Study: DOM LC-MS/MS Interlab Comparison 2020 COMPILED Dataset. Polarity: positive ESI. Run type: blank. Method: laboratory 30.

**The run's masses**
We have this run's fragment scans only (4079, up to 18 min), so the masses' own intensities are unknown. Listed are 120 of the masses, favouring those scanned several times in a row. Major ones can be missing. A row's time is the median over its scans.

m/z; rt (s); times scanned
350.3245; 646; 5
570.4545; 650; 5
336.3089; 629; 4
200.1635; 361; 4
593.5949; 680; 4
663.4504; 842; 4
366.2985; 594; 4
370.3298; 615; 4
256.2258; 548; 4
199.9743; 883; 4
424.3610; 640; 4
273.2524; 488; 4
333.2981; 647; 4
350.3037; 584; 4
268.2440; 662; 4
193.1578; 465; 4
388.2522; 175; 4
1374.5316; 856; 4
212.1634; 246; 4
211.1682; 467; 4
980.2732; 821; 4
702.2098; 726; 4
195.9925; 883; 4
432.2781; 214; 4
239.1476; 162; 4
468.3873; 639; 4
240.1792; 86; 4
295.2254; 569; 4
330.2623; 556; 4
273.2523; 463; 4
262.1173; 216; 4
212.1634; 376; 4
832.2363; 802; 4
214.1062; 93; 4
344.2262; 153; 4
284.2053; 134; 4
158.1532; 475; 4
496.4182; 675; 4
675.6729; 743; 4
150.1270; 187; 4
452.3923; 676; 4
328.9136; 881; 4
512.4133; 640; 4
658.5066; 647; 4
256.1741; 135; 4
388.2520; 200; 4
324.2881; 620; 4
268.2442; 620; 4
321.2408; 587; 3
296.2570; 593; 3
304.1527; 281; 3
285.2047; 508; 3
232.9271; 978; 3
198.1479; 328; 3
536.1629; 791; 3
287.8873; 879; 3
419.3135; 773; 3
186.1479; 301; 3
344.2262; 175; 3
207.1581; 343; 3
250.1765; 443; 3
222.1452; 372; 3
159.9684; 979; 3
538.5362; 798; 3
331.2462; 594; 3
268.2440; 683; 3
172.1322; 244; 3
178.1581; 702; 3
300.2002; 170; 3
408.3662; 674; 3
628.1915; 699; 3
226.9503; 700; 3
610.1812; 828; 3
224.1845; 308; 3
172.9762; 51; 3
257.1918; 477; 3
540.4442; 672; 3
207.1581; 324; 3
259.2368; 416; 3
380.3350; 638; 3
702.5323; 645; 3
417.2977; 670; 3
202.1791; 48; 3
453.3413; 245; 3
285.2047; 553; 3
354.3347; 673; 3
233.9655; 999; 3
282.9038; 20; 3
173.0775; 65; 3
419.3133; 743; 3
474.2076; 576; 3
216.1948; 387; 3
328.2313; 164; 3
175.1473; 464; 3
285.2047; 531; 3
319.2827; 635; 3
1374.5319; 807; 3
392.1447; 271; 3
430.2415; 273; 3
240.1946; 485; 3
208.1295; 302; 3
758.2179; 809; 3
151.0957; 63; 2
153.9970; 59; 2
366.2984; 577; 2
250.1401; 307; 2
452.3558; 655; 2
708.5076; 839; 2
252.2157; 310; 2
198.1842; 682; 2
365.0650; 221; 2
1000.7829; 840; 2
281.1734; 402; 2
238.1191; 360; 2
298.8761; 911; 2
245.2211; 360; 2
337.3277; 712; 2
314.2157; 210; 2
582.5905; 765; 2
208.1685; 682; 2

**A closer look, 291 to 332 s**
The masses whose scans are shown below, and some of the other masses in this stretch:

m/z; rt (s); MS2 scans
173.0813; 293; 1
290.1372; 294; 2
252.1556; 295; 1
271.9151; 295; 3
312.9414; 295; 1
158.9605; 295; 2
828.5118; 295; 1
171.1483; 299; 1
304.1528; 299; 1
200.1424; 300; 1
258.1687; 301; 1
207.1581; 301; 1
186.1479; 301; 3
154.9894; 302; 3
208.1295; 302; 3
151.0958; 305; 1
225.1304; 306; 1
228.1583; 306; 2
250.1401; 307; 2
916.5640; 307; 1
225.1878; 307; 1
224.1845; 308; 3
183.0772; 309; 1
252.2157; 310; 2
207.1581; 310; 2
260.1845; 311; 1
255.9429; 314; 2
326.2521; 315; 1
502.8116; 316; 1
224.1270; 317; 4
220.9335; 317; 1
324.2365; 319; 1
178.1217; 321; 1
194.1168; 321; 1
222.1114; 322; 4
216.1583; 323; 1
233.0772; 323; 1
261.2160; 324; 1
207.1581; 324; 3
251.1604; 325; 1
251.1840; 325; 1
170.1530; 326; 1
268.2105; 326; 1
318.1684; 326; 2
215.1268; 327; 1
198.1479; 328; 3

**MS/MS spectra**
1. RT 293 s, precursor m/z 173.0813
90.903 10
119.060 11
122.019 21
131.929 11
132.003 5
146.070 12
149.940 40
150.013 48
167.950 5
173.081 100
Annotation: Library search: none. No formula scored well. Precursor loses HCN to 146.070. Fragments with one fitting formula: 146.070 C8H8N3+, 119.060 C7H7N2+.

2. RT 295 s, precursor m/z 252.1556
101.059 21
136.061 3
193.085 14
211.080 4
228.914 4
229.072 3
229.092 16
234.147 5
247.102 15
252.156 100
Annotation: Ion formula probably C12H23NNaO3+. Another ion of the same compound would help confirm this.

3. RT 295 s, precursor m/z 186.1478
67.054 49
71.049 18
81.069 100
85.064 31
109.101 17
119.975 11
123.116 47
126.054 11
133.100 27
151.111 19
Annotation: Ion C10H20NO2+, likely [M+NH4]+ of C10H16O2; structure open.
Peak formulas, by exact mass: 151.111 C10H15O+; 133.100 C10H13+; 123.116 C9H15+; 109.101 C8H13+; 85.064 C5H9O+; 81.069 C6H9+; 71.049 C4H7O+; 67.054 C5H7+

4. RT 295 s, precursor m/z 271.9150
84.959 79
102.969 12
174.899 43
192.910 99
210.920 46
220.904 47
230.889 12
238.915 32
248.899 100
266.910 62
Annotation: Reads as inorganic or metal-containing ion.

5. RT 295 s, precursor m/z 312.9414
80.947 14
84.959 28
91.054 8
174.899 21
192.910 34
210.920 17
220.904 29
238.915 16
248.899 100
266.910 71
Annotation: Reads as inorganic or metal-containing ion.

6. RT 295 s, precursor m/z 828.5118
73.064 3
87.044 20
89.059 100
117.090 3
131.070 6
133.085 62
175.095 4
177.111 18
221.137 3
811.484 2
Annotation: Likely OCCOCCOCCOCCOCCOCCOCCOCCOCCOCCOCCOCCOCCOCCOCCOCCOCCOCCO (C36H74O19, [M+NH4]+).
Ranked candidates for C36H74O19 [M+NH4]+: OCCOCCOCCOCCOCCOCCOCCOCCOCCOCCOCCOCCOCCOCCOCCOCCOCCOCCO: 0.70; none of these: 0.30
Peak formulas, by exact mass: 177.111 C8H17O4+ (*CCOCCOCCOCCO); 133.085 C6H13O3+ (*CCOCCOCCO); 131.070 C6H11O3+; 89.059 C4H9O2+ (*CCOCCO); 87.044 C4H7O2+

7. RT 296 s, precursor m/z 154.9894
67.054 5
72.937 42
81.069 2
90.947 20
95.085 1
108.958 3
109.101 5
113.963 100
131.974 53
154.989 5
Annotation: Reads as inorganic or metal-containing ion.

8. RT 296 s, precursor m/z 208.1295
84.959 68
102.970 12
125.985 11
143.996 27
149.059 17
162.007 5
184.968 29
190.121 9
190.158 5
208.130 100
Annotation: Ion formula C10H19NNaO2+; adduct and structure open. Another ion of the same compound would help confirm this. Some main peaks are unassigned, so the spectrum may be mixed.

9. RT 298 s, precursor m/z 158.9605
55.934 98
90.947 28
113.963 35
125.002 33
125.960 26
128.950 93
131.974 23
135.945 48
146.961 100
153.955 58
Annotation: Reads as inorganic or metal-containing ion.

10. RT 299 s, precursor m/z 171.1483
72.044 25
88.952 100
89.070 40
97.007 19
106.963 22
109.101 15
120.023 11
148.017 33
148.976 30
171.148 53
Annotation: Ion C9H19N2O+, likely [M+H]+ of C9H18N2O; structure open. Some main peaks are unassigned, so the spectrum may be mixed.

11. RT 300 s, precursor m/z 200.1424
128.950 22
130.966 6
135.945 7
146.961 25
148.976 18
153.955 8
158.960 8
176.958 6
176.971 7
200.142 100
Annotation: Reads as inorganic or metal-containing ion.

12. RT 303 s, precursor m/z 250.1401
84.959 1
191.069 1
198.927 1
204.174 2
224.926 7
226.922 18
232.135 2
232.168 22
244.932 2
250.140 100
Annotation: Ion formula C12H21NNaO3+; adduct and structure open. Another ion of the same compound would help confirm this.

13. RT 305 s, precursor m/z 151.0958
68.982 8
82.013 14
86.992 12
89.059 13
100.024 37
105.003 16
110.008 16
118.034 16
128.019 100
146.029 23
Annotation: Ion formula probably C6H15O4+. May be an in-source fragment. Some main peaks are unassigned, so the spectrum may be mixed.

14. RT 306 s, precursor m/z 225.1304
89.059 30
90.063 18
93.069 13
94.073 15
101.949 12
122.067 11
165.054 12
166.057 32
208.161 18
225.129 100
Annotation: Ion formula C12H18NO3+; adduct and structure open. The selected precursor is its M+1 isotope peak.

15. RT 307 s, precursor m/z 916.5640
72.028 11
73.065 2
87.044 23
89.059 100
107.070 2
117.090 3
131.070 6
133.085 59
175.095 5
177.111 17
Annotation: Likely OCCOCCOCCOCCOCCOCCOCCOCCOCCOCCOCCOCCOCCOCCOCCOCCOCCOCCOCCOCCO (C40H82O21, [M+NH4]+).
Ranked candidates for C40H82O21 [M+NH4]+: OCCOCCOCCOCCOCCOCCOCCOCCOCCOCCOCCOCCOCCOCCOCCOCCOCCOCCOCCOCCO: 0.77; none of these: 0.23
Peak formulas, by exact mass: 177.111 C8H17O4+ (*CCOCCOCCOCCO); 175.095 C8H15O4+; 133.085 C6H13O3+ (*CCOCCOCCO); 131.070 C6H11O3+; 89.059 C4H9O2+ (*CCOCCO); 87.044 C4H7O2+

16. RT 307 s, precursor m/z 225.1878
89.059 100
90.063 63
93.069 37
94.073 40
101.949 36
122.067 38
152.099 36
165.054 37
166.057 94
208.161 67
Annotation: Ion formula C10H26NO4+; adduct and structure open. The selected precursor is its M+1 isotope peak.

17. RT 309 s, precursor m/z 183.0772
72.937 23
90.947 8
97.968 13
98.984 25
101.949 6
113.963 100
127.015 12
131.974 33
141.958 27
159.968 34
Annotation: Ion formula C11H12NaO+; adduct and structure open. Another ion of the same compound would help confirm this. Some main peaks are unassigned, so the spectrum may be mixed.

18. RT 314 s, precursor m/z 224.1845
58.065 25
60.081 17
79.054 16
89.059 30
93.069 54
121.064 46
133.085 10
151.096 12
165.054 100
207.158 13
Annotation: Ion formula C10H26NO4+; adduct and structure open. Class: Organooxygen compounds.
Peak formulas, by exact mass: 207.158 C10H23O4+; 151.096 C6H15O4+; 93.069 C7H9+; 89.059 C4H9O2+; 79.054 C6H7+

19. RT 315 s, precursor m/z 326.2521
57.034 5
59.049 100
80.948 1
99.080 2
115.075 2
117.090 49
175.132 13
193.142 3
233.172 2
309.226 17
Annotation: Likely PPG (5), CC(O)COC(C)COC(C)COC(C)COC(C)CO (C15H32O6, [M+NH4]+).
Ranked candidates for C15H32O6 [M+NH4]+: PPG (5), CC(O)COC(C)COC(C)COC(C)COC(C)CO: 0.71; OCCCOCCCOCCCOCCCOCCCO: 0.09; CC(O)COCC(C)OC(C)COCC(C)OC(C)CO: 0.03; none of these: 0.17
Peak formulas, by exact mass: 309.226 C15H33O6+; 175.132 C9H19O3+; 117.090 C6H13O2+; 59.049 C3H7O+; 57.034 C3H5O+

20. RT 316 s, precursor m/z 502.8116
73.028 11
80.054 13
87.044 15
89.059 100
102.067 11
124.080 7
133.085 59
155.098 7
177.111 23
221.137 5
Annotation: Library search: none. No formula scored well. Fragments with one fitting formula: 133.085 C6H13O3+, 89.059 C4H9O2+, 87.044 C4H7O2+, 73.028 C3H5O2+. Often a marker: 133.085 (polyethylene glycol unit), 89.059 (polyethylene glycol unit); isomers are possible.

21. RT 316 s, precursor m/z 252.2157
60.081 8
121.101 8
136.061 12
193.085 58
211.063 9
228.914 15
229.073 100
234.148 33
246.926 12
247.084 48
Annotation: Ion formula probably C12H30NO4+. Another ion of the same compound would help confirm this.

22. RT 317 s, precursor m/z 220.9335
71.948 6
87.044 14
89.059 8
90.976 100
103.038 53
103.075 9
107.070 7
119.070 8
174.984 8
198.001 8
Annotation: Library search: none. No formula scored well.

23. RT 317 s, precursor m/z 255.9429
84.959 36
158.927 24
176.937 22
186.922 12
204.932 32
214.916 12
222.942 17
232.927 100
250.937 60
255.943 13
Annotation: Reads as inorganic or metal-containing ion.

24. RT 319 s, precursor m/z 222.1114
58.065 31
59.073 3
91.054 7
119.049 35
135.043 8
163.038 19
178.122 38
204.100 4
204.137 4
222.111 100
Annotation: Ion formula C12H16NO3+; adduct and structure open.
Ranked candidates for C12H16NO3 [M]+: C[N+](C)(C)CC(=O)c1ccc(C(=O)O)cc1 (in silico): 0.09; C[N+](C)(C)C(C(=O)O)C(=O)c1ccccc1 (in silico): 0.07; none of these: 0.84
Peak formulas, by exact mass: 222.111 precursor; 204.100 C12H14NO2+; 178.122 C11H16NO+; 163.038 C9H7O3+; 135.043 C8H7O2+; 119.049 C8H7O+; 91.054 C7H7+; 58.065 C3H8N+

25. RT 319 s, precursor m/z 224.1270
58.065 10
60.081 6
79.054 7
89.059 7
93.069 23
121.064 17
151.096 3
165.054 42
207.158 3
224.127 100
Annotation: Ion formula C12H18NO3+; adduct and structure open.
Ranked candidates for C12H18NO3 [M]+: tyrosine betaine, C[N+](C)(C)C(Cc1ccc(O)cc1)C(=O)O: 0.10; C[N+](C)(C)CC(OC(=O)O)c1ccccc1 (in silico): 0.05; none of these: 0.85
Peak formulas, by exact mass: 224.127 precursor; 165.054 C9H9O3+; 121.064 C8H9O+; 93.069 C7H9+; 79.054 C6H7+; 60.081 C3H10N+; 58.065 C3H8N+

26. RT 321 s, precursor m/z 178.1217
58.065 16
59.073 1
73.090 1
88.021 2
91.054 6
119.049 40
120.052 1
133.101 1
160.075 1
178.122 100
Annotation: Ion formula C11H16NO+; adduct and structure open.
Peak formulas, by exact mass: 178.122 precursor; 119.049 C8H7O+; 91.054 C7H7+; 58.065 C3H8N+

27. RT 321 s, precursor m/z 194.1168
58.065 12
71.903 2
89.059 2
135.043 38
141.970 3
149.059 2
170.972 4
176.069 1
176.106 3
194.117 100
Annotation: Ion C11H16NO2+, likely [M]+ of C11H16NO2; structure open.
Ranked candidates for C11H16NO2 [M]+: (4-carboxyphenyl)methyl-trimethylazanium, C[N+](C)(C)Cc1ccc(C(=O)O)cc1: 0.51; (3-carboxyphenyl)methyl-trimethylazanium, C[N+](C)(C)Cc1cccc(C(=O)O)c1: 0.06; none of these: 0.43
Peak formulas, by exact mass: 194.117 precursor; 176.106 C11H14NO+; 149.059 C9H9O2+; 135.043 C8H7O2+; 58.065 C3H8N+

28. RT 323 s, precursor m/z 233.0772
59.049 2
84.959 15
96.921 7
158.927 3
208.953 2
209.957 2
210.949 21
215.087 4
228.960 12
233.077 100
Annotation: Ion formula probably C11H14NaO4+. A better scan would help confirm this.

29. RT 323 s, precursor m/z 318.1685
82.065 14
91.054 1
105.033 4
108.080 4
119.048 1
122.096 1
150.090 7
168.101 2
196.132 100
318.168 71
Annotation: Level 2: cocaethylene | C18H23NO4 | [M+H]+ | c1cccc(C(=O)OC2CC3CCC(C2C(=O)OCC)N3C)c1.
Peak formulas, by exact mass: 318.168 precursor; 196.132 C11H18NO2+ (*C1CC2CCC(C1C(=O)OCC)N2C); 168.101 C9H14NO2+; 150.090 C9H12NO+; 122.096 C8H12N+; 119.048 C8H7O+; 108.080 C7H10N+; 105.033 C7H5O+ benzoyl; 91.054 C7H7+; 82.065 C5H8N+

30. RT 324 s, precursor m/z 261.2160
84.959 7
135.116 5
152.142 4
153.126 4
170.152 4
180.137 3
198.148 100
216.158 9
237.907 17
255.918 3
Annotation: Ion C13H29N2O3+, likely [M+NH4]+ of C13H25NO3; structure open.
Ranked candidates for C13H25NO3 [M+NH4]+: CN(C)C(=O)CCCCCCCCCC(=O)O (in silico): 0.17; 11-(ethylamino)-11-oxoundecanoic acid, CCNC(=O)CCCCCCCCCC(=O)O: 0.05; none of these: 0.78
Peak formulas, by exact mass: 216.158 C11H22NO3+; 198.148 C11H20NO2+; 153.126 C10H17O+; 152.142 C10H18N+; 135.116 C10H15+

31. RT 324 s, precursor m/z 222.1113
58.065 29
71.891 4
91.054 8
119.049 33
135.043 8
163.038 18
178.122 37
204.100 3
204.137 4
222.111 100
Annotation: Ion formula C12H16NO3+; adduct and structure open.
Ranked candidates for C12H16NO3 [M]+: C[N+](C)(C)CC(=O)c1ccc(C(=O)O)cc1 (in silico): 0.09; C[N+](C)(C)C(C(=O)O)C(=O)c1ccccc1 (in silico): 0.07; none of these: 0.84
Peak formulas, by exact mass: 222.111 precursor; 204.100 C12H14NO2+; 178.122 C11H16NO+; 163.038 C9H7O3+; 135.043 C8H7O2+; 119.049 C8H7O+; 91.054 C7H7+; 58.065 C3H8N+

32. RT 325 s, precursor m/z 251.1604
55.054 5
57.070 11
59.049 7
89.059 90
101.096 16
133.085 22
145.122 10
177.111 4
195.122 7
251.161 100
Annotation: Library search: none. Candidate ion formulas, none certain: C13H24NaO3+, score 0.17. Fragments with one fitting formula: 145.122 C8H17O2+, 133.085 C6H13O3+, 101.096 C6H13O+, 89.059 C4H9O2+, 59.049 C3H7O+, 57.070 C4H9+, 55.054 C4H7+. Often a marker: 133.085 (polyethylene glycol unit), 89.059 (polyethylene glycol unit); isomers are possible.

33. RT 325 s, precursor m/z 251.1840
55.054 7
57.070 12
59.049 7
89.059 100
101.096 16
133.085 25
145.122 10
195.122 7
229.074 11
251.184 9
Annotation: Level 2: Tetraethyleneglycol monobutyl ether | C12H26O5 | [M+H]+ | CCCCOCCOCCOCCOCCO.
Peak formulas, by exact mass: 251.184 precursor; 195.122 C8H19O5+ (*OCCOCCOCCOCCO); 145.122 C8H17O2+ (*CCOCCOCCCC); 133.085 C6H13O3+ (*CCOCCOCCO); 101.096 C6H13O+ (*CCOCCCC); 89.059 C4H9O2+ (*CCOCCO); 59.049 C3H7O+; 57.070 C4H9+ (*CCCC); 55.054 C4H7+

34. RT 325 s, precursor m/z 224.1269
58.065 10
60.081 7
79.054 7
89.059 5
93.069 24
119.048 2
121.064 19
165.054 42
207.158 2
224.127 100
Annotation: Ion formula C12H18NO3+; adduct and structure open.
Ranked candidates for C12H18NO3 [M]+: tyrosine betaine, C[N+](C)(C)C(Cc1ccc(O)cc1)C(=O)O: 0.10; C[N+](C)(C)CC(OC(=O)O)c1ccccc1 (in silico): 0.05; none of these: 0.85
Peak formulas, by exact mass: 224.127 precursor; 165.054 C9H9O3+; 121.064 C8H9O+; 119.048 C8H7O+; 93.069 C7H9+; 79.054 C6H7+; 60.081 C3H10N+; 58.065 C3H8N+

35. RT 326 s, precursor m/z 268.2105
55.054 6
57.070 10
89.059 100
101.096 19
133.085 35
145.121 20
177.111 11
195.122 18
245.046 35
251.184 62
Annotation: Elutes with scan 33, and together they fit one molecule, C12H26O5, as [M+H]+ there and [M+NH4]+ here. Likely Tetraethyleneglycol monobutyl ether, CCCCOCCOCCOCCOCCO (C12H26O5, [M+NH4]+).
Ranked candidates for C12H26O5 [M+NH4]+: Tetraethyleneglycol monobutyl ether, CCCCOCCOCCOCCOCCO: 0.90; none of these: 0.10
Peak formulas, by exact mass: 251.184 C12H27O5+; 195.122 C8H19O5+ (*OCCOCCOCCOCCO); 145.121 C8H17O2+ (*CCOCCOCCCC); 133.085 C6H13O3+ (*CCOCCOCCO); 101.096 C6H13O+ (*CCOCCCC); 89.059 C4H9O2+ (*CCOCCO); 57.070 C4H9+ (*CCCC); 55.054 C4H7+

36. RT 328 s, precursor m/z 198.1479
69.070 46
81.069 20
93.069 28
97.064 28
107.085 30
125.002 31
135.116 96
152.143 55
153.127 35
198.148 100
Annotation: Ion formula C11H20NO2+; adduct and structure open.
Peak formulas, by exact mass: 198.148 precursor; 153.127 C10H17O+; 152.143 C10H18N+; 135.116 C10H15+; 107.085 C8H11+; 97.064 C6H9O+; 93.069 C7H9+; 81.069 C6H9+; 69.070 C5H9+

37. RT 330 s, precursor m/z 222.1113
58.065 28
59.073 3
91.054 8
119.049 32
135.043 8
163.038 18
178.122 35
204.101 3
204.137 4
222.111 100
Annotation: Ion formula C12H16NO3+; adduct and structure open.
Ranked candidates for C12H16NO3 [M]+: C[N+](C)(C)CC(=O)c1ccc(C(=O)O)cc1 (in silico): 0.09; C[N+](C)(C)C(C(=O)O)C(=O)c1ccccc1 (in silico): 0.07; none of these: 0.84
Peak formulas, by exact mass: 222.111 precursor; 204.101 C12H14NO2+; 178.122 C11H16NO+; 163.038 C9H7O3+; 135.043 C8H7O2+; 119.049 C8H7O+; 91.054 C7H7+; 58.065 C3H8N+

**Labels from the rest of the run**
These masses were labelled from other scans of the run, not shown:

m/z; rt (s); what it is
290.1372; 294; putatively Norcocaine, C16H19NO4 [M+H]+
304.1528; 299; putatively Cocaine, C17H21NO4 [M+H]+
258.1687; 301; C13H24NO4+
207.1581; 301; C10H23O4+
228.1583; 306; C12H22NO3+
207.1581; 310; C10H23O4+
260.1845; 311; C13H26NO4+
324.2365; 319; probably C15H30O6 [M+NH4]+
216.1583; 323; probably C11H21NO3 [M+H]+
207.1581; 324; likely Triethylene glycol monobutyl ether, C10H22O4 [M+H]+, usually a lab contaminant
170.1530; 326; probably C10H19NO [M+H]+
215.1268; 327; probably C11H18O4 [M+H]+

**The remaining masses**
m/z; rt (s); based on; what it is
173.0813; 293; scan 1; unknown
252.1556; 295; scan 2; tentatively C12H23NNaO3+
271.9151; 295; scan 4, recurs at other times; probably an inorganic or metal-containing ion (perhaps background, or a peak's tail)
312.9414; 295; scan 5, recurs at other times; probably an inorganic or metal-containing ion (perhaps background, or a peak's tail)
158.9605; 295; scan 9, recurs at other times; probably an inorganic or metal-containing ion (perhaps background, or a peak's tail)
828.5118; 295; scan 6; likely OCCOCCOCCOCCOCCOCCOCCOCCOCCOCCOCCOCCOCCOCCOCCOCCOCCOCCO, C36H74O19 [M+NH4]+, usually a lab contaminant
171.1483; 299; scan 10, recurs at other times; probably C9H18N2O [M+H]+ (the spectrum may be mixed) (perhaps background, or a peak's tail)
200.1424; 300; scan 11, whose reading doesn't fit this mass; unknown
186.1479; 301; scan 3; probably C10H16O2 [M+NH4]+
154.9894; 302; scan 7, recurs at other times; probably an inorganic or metal-containing ion (perhaps background, or a peak's tail)
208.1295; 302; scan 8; probably C10H19NNaO2+ (the spectrum may be mixed)
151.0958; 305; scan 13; tentatively C6H15O4+ (the spectrum may be mixed)
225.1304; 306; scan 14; perhaps an isotope peak of C12H18NO3+
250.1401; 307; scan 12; probably C12H21NNaO3+
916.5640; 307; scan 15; likely OCCOCCOCCOCCOCCOCCOCCOCCOCCOCCOCCOCCOCCOCCOCCOCCOCCOCCOCCOCCO, C40H82O21 [M+NH4]+, usually a lab contaminant
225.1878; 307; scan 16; perhaps an isotope peak of C10H26NO4+
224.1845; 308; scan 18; C10H26NO4+
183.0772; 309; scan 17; probably C11H12NaO+ (the spectrum may be mixed)
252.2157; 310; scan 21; tentatively C12H30NO4+
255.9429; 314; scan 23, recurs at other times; probably an inorganic or metal-containing ion (perhaps background, or a peak's tail)
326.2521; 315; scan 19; likely PPG (5), C15H32O6 [M+NH4]+, usually a lab contaminant
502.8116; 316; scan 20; unknown
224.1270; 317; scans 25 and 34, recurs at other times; C12H18NO3+ (perhaps background, or a peak's tail)
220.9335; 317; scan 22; unknown
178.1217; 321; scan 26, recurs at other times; C11H16NO+ (perhaps background, or a peak's tail)
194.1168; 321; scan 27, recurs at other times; probably C11H16NO2 [M]+ (perhaps background, or a peak's tail)
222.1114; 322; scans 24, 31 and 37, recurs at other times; C12H16NO3+ (perhaps background, or a peak's tail)
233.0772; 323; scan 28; tentatively C11H14NaO4+
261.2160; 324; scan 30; probably C13H25NO3 [M+NH4]+
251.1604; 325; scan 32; unknown
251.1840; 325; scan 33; putatively Tetraethyleneglycol monobutyl ether, C12H26O5 [M+H]+, usually a lab contaminant
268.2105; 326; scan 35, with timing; probably [M+NH4]+ of the molecule that gives 251.1840 (putatively Tetraethyleneglycol monobutyl ether), usually a lab contaminant
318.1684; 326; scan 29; putatively cocaethylene, C18H23NO4 [M+H]+
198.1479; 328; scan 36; C11H20NO2+

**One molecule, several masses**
- At 325 s, 2 masses probably come from one molecule, putatively Tetraethyleneglycol monobutyl ether (C12H26O5), usually a lab contaminant: 251.1840 [M+H]+ and 268.2105 [M+NH4]+.